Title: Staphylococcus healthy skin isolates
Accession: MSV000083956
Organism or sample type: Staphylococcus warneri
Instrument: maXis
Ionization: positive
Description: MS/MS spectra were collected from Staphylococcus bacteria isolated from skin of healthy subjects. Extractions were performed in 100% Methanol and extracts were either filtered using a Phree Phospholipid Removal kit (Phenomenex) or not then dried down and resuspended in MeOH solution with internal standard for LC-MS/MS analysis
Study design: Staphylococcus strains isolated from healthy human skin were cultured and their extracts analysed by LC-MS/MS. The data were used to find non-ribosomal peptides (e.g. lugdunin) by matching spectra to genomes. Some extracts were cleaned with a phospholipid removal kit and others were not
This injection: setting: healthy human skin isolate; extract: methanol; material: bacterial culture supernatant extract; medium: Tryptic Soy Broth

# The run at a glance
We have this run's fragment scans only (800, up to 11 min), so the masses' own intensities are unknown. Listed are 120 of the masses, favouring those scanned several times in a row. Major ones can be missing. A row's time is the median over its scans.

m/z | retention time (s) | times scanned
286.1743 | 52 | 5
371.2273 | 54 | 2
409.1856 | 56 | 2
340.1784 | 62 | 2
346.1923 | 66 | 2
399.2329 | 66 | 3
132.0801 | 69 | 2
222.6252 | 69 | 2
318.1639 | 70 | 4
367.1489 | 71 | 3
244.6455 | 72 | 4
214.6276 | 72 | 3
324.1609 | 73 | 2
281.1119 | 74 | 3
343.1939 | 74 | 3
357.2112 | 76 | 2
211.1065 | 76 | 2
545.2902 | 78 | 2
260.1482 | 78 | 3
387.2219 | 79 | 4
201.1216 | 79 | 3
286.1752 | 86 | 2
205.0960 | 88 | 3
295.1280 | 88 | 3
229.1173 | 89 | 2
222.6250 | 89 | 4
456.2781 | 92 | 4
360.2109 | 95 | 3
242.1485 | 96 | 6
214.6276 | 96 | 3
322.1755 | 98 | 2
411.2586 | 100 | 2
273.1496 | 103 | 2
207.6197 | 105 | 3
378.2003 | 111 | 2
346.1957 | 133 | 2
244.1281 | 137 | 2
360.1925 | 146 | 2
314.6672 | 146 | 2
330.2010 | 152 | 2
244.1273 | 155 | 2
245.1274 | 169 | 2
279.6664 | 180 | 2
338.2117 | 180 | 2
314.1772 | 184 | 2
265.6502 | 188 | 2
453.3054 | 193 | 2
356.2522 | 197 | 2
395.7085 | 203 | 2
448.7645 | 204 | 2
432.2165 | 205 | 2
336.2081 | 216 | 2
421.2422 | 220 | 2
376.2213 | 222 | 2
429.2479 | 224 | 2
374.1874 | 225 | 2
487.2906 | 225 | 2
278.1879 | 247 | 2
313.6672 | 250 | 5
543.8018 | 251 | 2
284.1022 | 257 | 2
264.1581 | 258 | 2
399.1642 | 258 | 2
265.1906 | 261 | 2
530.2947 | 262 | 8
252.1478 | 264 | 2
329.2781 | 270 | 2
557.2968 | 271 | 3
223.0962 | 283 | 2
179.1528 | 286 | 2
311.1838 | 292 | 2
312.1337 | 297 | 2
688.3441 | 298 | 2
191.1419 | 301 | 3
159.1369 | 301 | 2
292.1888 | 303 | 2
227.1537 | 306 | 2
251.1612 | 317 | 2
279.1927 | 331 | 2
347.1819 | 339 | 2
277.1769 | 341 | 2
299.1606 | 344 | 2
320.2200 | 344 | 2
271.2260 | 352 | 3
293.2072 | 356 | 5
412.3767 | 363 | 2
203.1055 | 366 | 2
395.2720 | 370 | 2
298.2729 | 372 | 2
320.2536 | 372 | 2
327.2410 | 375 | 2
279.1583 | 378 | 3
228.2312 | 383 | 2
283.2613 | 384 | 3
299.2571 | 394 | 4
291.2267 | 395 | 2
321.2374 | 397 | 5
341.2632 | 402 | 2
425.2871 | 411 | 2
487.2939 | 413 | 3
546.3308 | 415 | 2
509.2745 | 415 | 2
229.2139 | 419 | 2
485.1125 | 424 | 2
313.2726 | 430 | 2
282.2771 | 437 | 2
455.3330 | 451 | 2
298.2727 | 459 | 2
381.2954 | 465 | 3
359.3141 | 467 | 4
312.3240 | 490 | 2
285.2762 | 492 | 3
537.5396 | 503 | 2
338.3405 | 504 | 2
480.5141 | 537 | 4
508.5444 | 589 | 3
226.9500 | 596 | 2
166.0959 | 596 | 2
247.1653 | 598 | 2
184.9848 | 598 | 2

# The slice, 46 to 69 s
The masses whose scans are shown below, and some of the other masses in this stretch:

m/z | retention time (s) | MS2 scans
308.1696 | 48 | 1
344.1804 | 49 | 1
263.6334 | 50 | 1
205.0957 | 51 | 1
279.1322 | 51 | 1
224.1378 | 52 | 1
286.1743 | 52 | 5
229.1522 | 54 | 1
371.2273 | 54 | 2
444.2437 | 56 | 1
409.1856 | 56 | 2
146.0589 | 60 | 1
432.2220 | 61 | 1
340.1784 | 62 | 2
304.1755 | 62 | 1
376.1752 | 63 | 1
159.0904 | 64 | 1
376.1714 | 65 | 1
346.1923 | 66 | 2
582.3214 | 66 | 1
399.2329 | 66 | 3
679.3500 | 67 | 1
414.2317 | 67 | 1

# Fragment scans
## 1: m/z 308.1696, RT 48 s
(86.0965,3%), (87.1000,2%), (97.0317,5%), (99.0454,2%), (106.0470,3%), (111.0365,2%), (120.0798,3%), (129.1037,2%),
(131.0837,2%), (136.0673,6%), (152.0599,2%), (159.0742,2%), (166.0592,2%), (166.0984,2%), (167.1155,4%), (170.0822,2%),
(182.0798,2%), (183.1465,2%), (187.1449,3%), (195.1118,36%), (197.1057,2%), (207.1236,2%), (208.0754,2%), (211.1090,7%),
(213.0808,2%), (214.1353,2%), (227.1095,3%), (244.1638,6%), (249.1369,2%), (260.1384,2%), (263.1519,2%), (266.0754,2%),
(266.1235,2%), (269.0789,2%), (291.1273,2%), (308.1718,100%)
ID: Tentative composition C14H22N5O3+. A better scan would help confirm this. Confidence 0.71.
Peak formulas, by exact mass: 308.1718 precursor; 266.1235 C11H16N5O3+ (C3H6 lost); 263.1519 C13H19N4O2+ (CH3NO lost); 249.1369 C12H17N4O2+ (C2H5NO lost); 214.1353 C13H16N3+ (CH6N2O3 lost); 211.1090 C10H15N2O3+ (C4H7N3 lost); 207.1236 C10H15N4O+; 197.1057 C13H13N2+; 195.1118 C10H15N2O2+; 187.1449 C9H19N2O2+; 182.0798 C9H12NO3+; 170.0822 C8H12NO3+; 166.0984 C8H12N3O+; 166.0592 C7H8N3O2+; 131.0837 C10H11+; 129.1037 C6H13N2O+; 120.0798 C8H10N+; 99.0454 C5H7O2+; 86.0965 C5H12N+

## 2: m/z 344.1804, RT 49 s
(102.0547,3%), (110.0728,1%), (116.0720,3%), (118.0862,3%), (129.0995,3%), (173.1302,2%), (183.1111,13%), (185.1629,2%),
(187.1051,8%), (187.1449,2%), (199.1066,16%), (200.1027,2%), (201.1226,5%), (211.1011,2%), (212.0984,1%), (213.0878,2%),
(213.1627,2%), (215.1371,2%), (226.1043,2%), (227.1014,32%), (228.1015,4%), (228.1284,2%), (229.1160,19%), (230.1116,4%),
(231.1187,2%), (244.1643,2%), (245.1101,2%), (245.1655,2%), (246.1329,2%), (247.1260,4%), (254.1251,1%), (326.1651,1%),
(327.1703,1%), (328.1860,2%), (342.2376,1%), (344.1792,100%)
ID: Tentatively Pro-Glu-Val, CC(C)C(NC(=O)C(CCC(=O)O)NC(=O)C1CCCN1)C(=O)O or a related isomer (C15H25N3O6, [M+H]+). Confidence 0.59. Class: Carboxylic acids and derivatives.
Peak formulas, by exact mass: 344.1792 precursor; 247.1260 C10H19N2O5+ (C5H7NO lost); 246.1329 C11H20NO5+ (C4H6N2O lost); 245.1101 C10H17N2O5+ (C5H9NO lost); 244.1643 C11H22N3O3+; 230.1116 C9H16N3O4+; 229.1160 C10H17N2O4+; 228.1015 C14H14NO2+; 227.1014 C10H15N2O4+; 226.1043 C6H16N3O6+; 215.1371 C10H19N2O3+; 213.0878 C9H13N2O4+; 201.1226 C9H17N2O3+; 200.1027 C8H14N3O3+; 199.1066 C9H15N2O3+; 187.1449 C9H19N2O2+; 185.1629 C10H21N2O+; 183.1111 C9H15N2O2+; 118.0862 C5H12NO2+; 116.0720 C5H10NO2+; 102.0547 C4H8NO2+

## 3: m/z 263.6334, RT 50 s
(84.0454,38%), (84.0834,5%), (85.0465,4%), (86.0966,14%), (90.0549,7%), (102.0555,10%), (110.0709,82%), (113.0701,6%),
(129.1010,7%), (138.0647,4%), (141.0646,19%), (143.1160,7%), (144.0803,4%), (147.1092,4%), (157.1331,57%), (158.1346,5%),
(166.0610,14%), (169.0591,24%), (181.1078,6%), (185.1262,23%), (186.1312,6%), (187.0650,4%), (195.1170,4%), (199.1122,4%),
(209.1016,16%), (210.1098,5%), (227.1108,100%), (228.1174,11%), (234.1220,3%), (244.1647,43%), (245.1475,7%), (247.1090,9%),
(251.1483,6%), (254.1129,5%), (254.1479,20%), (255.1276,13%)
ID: Not annotated.

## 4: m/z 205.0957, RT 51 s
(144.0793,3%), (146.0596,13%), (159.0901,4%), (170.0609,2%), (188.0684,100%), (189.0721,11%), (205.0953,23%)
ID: [M+H]+ of C11H12N2O2, probably Tryptophan, NC(Cc1c[nH]c2ccccc12)C(=O)O. Confidence 0.83. Class: Indoles and derivatives.
Possible structures for C11H12N2O2 [M+H]+ (probability): 83% Tryptophan, NC(Cc1c[nH]c2ccccc12)C(=O)O; 17% not listed
Peak formulas, by exact mass: 205.0953 precursor; 188.0684 C11H10NO2+ (NH3 lost); 146.0596 C9H8NO+ (C2H5NO lost)

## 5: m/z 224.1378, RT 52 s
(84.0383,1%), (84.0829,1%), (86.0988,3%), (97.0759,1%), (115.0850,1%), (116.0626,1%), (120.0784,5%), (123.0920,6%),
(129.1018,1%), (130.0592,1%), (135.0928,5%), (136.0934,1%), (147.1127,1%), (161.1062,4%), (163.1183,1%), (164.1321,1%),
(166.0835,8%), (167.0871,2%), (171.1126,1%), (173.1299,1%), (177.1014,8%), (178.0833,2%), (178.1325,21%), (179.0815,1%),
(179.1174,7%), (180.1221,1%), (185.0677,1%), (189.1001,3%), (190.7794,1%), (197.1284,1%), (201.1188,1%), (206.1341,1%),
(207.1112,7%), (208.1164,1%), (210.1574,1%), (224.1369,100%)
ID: Ion C11H18N3O2+, likely [M+H]+ of C11H17N3O2; structure open. Confidence 0.73. Class: Carboxylic acids and derivatives.
Peak formulas, by exact mass: 224.1369 precursor; 207.1112 C11H15N2O2+ (NH3 lost); 189.1001 C11H13N2O+ (H2O + NH3 lost); 179.1174 C10H15N2O+ (CH3NO lost); 179.0815 C9H11N2O2+ (C2H7N lost); 178.1325 C10H16N3+ (CH2O2 lost); 177.1014 C10H13N2O+ (CH5NO lost); 171.1126 C8H15N2O2+ (C3H3N lost); 161.1062 C10H13N2+ (CH5NO2 lost); 135.0928 C8H11N2+ (C3H7NO2 lost); 123.0920 C7H11N2+; 120.0784 C3H10N3O2+; 115.0850 C5H11N2O+

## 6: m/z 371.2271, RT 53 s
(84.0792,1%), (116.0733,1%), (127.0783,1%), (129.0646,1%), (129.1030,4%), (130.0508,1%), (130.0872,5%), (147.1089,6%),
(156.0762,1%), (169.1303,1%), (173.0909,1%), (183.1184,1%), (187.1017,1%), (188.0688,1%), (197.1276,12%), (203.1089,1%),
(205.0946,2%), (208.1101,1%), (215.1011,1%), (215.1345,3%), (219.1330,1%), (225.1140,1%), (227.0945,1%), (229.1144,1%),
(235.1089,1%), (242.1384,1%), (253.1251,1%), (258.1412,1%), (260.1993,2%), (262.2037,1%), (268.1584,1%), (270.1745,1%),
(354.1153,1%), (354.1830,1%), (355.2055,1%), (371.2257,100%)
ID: Tentative composition C17H31N4O5+. A better scan would help confirm this. Confidence 0.78.
Peak formulas, by exact mass: 371.2257 precursor; 242.1384 C12H20NO4+; 219.1330 C9H19N2O4+; 215.1011 C9H15N2O4+; 197.1276 C10H17N2O2+; 183.1184 C14H15+; 173.0909 C7H13N2O3+; 156.0762 C6H10N3O2+; 130.0872 C6H12NO2+; 130.0508 C5H8NO3+; 129.1030 C6H13N2O+; 129.0646 C5H9N2O2+; 84.0792 C5H10N+

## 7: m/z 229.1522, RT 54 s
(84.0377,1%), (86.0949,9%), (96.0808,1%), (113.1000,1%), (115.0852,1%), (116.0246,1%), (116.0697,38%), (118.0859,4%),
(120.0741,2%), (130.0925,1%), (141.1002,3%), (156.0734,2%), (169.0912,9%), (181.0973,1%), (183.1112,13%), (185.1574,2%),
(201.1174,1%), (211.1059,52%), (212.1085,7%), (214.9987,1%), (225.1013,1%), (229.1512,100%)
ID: Mass differences fit C2H6O to 183.1112. Low-mass fragments fit 118.0859 C5H12NO2+, 116.0697 C5H10NO2+, 86.0949 C5H12N+. Often a marker: 86.0949 (leucine or isoleucine immonium); isomers are possible.

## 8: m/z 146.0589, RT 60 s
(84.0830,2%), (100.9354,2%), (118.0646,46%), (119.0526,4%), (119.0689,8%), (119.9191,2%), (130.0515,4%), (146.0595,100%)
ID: Ion formula C9H8NO+; adduct and structure open. Confidence 0.97. Class: Indoles and derivatives. A better scan would help confirm this.
Peak formulas, by exact mass: 146.0595 precursor; 118.0646 C8H8N+ (CO lost)

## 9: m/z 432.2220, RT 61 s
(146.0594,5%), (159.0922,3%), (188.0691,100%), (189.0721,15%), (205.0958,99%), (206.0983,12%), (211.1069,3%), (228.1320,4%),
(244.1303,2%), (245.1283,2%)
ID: Tentatively CC(C)CC(NC(=O)C(N)CC(N)=O)C(=O)NC(Cc1c[nH]c2ccccc12)C(=O)O or a related isomer (C21H29N5O5, [M+H]+). Confidence 0.52. Class: Polypeptides.
Possible structures for C21H29N5O5 [M+H]+ (probability): 23% CC(C)CC(NC(=O)C(N)CC(N)=O)C(=O)NC(Cc1c[nH]c2ccccc12)C(=O)O; 7% CCC(C)C(NC(=O)C(N)CC(N)=O)C(=O)NC(Cc1c[nH]c2ccccc12)C(=O)O; 70% not listed
Peak formulas, by exact mass: 205.0958 C11H13N2O2+; 188.0691 C11H10NO2+; 146.0594 C9H8NO+

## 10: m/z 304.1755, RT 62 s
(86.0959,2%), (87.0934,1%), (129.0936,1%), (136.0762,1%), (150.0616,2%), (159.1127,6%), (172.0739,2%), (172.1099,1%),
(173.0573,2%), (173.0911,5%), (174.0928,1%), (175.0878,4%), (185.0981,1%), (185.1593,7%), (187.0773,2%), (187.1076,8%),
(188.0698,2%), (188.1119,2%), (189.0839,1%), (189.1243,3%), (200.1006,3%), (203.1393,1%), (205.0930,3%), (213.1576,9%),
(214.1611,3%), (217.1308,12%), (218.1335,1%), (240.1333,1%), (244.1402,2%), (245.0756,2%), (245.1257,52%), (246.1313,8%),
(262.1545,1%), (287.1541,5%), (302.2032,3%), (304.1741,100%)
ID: Ion C15H22N5O2+, likely [M+H]+ of C15H21N5O2; structure open. Confidence 0.76.
Possible structures for C15H21N5O2 [M+H]+ (probability): 43% N=C(N)NCCCC1NC(=O)C(Cc2ccccc2)NC1=O; 57% not listed
Peak formulas, by exact mass: 304.1741 precursor; 245.1257 C14H17N2O2+ (CH5N3 lost); 175.0878 C10H11N2O+; 159.1127 C7H15N2O2+; 86.0959 C5H12N+

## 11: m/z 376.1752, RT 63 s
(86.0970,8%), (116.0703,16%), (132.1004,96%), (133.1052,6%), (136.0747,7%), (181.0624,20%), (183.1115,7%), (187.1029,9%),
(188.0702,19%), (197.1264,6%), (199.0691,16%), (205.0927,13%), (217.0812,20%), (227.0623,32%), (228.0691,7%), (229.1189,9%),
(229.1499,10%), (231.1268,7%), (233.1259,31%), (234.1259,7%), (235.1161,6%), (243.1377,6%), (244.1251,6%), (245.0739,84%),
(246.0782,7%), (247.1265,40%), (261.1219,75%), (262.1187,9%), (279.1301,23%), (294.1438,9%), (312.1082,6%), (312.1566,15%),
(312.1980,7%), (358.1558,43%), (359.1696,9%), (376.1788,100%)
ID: Mass differences fit CH2O2 + H2O to 312.1566. Low-mass fragments fit 116.0703 C5H10NO2+, 86.0970 C5H12N+.

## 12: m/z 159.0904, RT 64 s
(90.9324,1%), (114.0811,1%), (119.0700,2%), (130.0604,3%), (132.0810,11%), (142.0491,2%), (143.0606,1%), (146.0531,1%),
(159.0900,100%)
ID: Ion C10H11N2+, likely [M+H]+ of C10H10N2; structure open. Confidence 0.84.
Possible structures for C10H10N2 [M+H]+ (probability): 14% 2-methyl-2,3-dihydro-1H-indole-3-carbonitrile, CC1Nc2ccccc2C1C#N; 5% 3-methyl-1,2-dihydroindole-3-carbonitrile, CC1(C#N)CNc2ccccc21; 3% 1,2,3,4-tetrahydroquinoline-2-carbonitrile, N#CC1CCc2ccccc2N1; 78% not listed
Peak formulas, by exact mass: 159.0900 precursor; 143.0606 C9H7N2+ (CH4 lost); 132.0810 C9H10N+ (HCN lost)

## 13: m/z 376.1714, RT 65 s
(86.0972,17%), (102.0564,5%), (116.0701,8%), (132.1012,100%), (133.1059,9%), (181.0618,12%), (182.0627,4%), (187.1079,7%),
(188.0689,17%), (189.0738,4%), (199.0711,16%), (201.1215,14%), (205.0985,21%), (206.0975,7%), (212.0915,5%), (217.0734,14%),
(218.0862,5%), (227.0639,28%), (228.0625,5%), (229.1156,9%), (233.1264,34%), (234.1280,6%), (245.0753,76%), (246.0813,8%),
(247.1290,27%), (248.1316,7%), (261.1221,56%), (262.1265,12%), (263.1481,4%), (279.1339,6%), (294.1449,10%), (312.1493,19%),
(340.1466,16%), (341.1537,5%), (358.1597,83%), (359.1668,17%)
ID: Mass differences fit H2O to 358.1597, C5H7NO3 to 247.1290. Low-mass fragments fit 116.0701 C5H10NO2+, 86.0972 C5H12N+. Often a marker: 86.0972 (leucine or isoleucine immonium); isomers are possible.

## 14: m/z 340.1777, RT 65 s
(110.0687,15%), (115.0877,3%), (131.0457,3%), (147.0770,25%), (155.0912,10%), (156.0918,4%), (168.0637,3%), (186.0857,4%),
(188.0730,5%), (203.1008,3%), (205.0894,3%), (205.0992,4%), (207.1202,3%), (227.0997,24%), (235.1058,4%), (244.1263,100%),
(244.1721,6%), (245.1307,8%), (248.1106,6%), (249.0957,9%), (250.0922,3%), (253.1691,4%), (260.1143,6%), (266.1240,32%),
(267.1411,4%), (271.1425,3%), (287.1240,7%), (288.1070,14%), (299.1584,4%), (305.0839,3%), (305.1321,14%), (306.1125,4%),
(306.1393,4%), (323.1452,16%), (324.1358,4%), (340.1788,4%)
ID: Tentative composition C18H22N5O2+. A better scan would help confirm this. Some main peaks are unassigned, so the spectrum may be mixed.

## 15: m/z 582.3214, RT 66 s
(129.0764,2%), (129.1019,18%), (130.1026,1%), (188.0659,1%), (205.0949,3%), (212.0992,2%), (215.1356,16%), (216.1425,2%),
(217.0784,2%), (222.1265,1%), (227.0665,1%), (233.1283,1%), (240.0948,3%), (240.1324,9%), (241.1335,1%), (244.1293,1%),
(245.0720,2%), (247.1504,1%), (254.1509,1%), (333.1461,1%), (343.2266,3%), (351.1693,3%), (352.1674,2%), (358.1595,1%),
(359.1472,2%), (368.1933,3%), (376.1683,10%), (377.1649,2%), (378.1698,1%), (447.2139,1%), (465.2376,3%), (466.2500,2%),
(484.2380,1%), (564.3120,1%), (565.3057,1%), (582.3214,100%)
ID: Ion C26H44N7O8+, likely [M+H]+ of C26H43N7O8; structure open. Confidence 0.83.
Possible structures for C26H43N7O8 [M+H]+ (probability): 15% CC(C)C(NC(=O)C1CCCN1C(=O)C(CCCCN)NC(=O)C(CCC(N)=O)NC(=O)C1CCC(=O)N1)C(=O)O (in silico); 85% not listed
Peak formulas, by exact mass: 582.3214 precursor; 564.3120 C26H42N7O7+ (H2O lost); 484.2380 C21H34N5O8+ (C5H10N2 lost); 465.2376 C22H33N4O7+; 377.1649 C14H25N4O8+; 368.1933 C16H26N5O5+; 358.1595 C15H24N3O7+; 352.1674 C13H26N3O8+; 351.1693 C16H23N4O5+; 333.1461 C17H21N2O5+; 233.1283 C13H17N2O2+; 222.1265 C16H16N+; 129.1019 C6H13N2O+; 129.0764 C4H9N4O+

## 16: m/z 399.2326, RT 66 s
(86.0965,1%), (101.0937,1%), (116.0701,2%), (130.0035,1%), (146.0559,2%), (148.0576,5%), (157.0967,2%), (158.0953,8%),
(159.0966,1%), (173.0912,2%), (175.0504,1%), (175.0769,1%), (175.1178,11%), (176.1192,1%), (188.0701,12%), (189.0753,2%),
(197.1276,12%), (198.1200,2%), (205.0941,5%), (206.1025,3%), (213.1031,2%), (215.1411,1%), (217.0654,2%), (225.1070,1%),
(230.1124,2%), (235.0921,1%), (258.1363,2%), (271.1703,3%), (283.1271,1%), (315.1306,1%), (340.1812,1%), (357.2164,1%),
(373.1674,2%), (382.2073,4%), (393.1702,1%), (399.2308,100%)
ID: Mass differences fit NH3 to 382.2073. Low-mass fragments fit 116.0701 C5H10NO2+, 86.0965 C5H12N+.

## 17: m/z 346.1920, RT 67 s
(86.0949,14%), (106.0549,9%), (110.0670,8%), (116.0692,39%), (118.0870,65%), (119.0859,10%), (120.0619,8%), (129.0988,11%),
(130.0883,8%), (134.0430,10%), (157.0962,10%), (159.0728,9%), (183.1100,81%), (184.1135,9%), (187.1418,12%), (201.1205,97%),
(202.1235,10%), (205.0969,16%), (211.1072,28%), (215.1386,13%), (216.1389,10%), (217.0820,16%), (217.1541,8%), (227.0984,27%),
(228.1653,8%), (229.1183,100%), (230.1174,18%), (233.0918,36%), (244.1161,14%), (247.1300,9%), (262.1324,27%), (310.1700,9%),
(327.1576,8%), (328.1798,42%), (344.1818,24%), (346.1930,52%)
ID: Tentatively Glu-Val-Val, CC(C)C(NC(=O)C(NC(=O)C(N)CCC(=O)O)C(C)C)C(=O)O or a related isomer (C15H27N3O6, [M+H]+). Confidence 0.50.
Possible structures for C15H27N3O6 [M+H]+ (probability): 36% Glu-Val-Val, CC(C)C(NC(=O)C(NC(=O)C(N)CCC(=O)O)C(C)C)C(=O)O; 64% not listed
Peak formulas, by exact mass: 346.1930 precursor; 247.1300 C10H19N2O5+ (C5H9NO lost); 244.1161 C11H18NO5+; 233.0918 C12H13N2O3+; 230.1174 C14H16NO2+; 229.1183 C10H17N2O4+; 217.1541 C10H21N2O3+; 217.0820 C8H13N2O5+; 216.1389 C14H18NO+; 215.1386 C10H19N2O3+; 211.1072 C10H15N2O3+; 187.1418 C9H19N2O2+; 157.0962 C7H13N2O2+; 134.0430 C4H8NO4+; 119.0859 C9H11+; 118.0870 C5H12NO2+; 116.0692 C5H10NO2+; 86.0949 C5H12N+

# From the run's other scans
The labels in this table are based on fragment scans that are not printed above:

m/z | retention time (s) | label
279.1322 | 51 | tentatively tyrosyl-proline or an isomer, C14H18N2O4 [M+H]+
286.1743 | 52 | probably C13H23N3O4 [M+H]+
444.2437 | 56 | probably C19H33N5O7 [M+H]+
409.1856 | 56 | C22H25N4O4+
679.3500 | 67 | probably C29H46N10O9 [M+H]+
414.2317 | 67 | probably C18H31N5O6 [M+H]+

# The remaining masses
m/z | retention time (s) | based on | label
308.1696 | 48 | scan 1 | tentatively C14H22N5O3+
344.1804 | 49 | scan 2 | tentatively Pro-Glu-Val or an isomer, C15H25N3O6 [M+H]+
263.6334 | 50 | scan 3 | unlabelled
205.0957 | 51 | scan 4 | likely Tryptophan, C11H12N2O2 [M+H]+
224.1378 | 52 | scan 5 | probably C11H17N3O2 [M+H]+
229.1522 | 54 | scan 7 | unlabelled
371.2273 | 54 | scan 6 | tentatively C17H31N4O5+
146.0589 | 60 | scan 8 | probably C9H8NO+
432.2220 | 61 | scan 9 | tentatively CC(C)CC(NC(=O)C(N)CC(N)=O)C(=O)NC(Cc1c[nH]c2ccccc12)C(=O)O or an isomer, C21H29N5O5 [M+H]+
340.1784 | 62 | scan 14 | tentatively C18H22N5O2+ (the spectrum may be mixed)
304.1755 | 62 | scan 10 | probably C15H21N5O2 [M+H]+
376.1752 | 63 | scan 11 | unlabelled
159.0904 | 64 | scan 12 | probably C10H10N2 [M+H]+
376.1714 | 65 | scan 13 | unlabelled
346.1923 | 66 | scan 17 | tentatively Glu-Val-Val or an isomer, C15H27N3O6 [M+H]+
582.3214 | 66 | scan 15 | probably C26H43N7O8 [M+H]+
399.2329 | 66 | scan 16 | unlabelled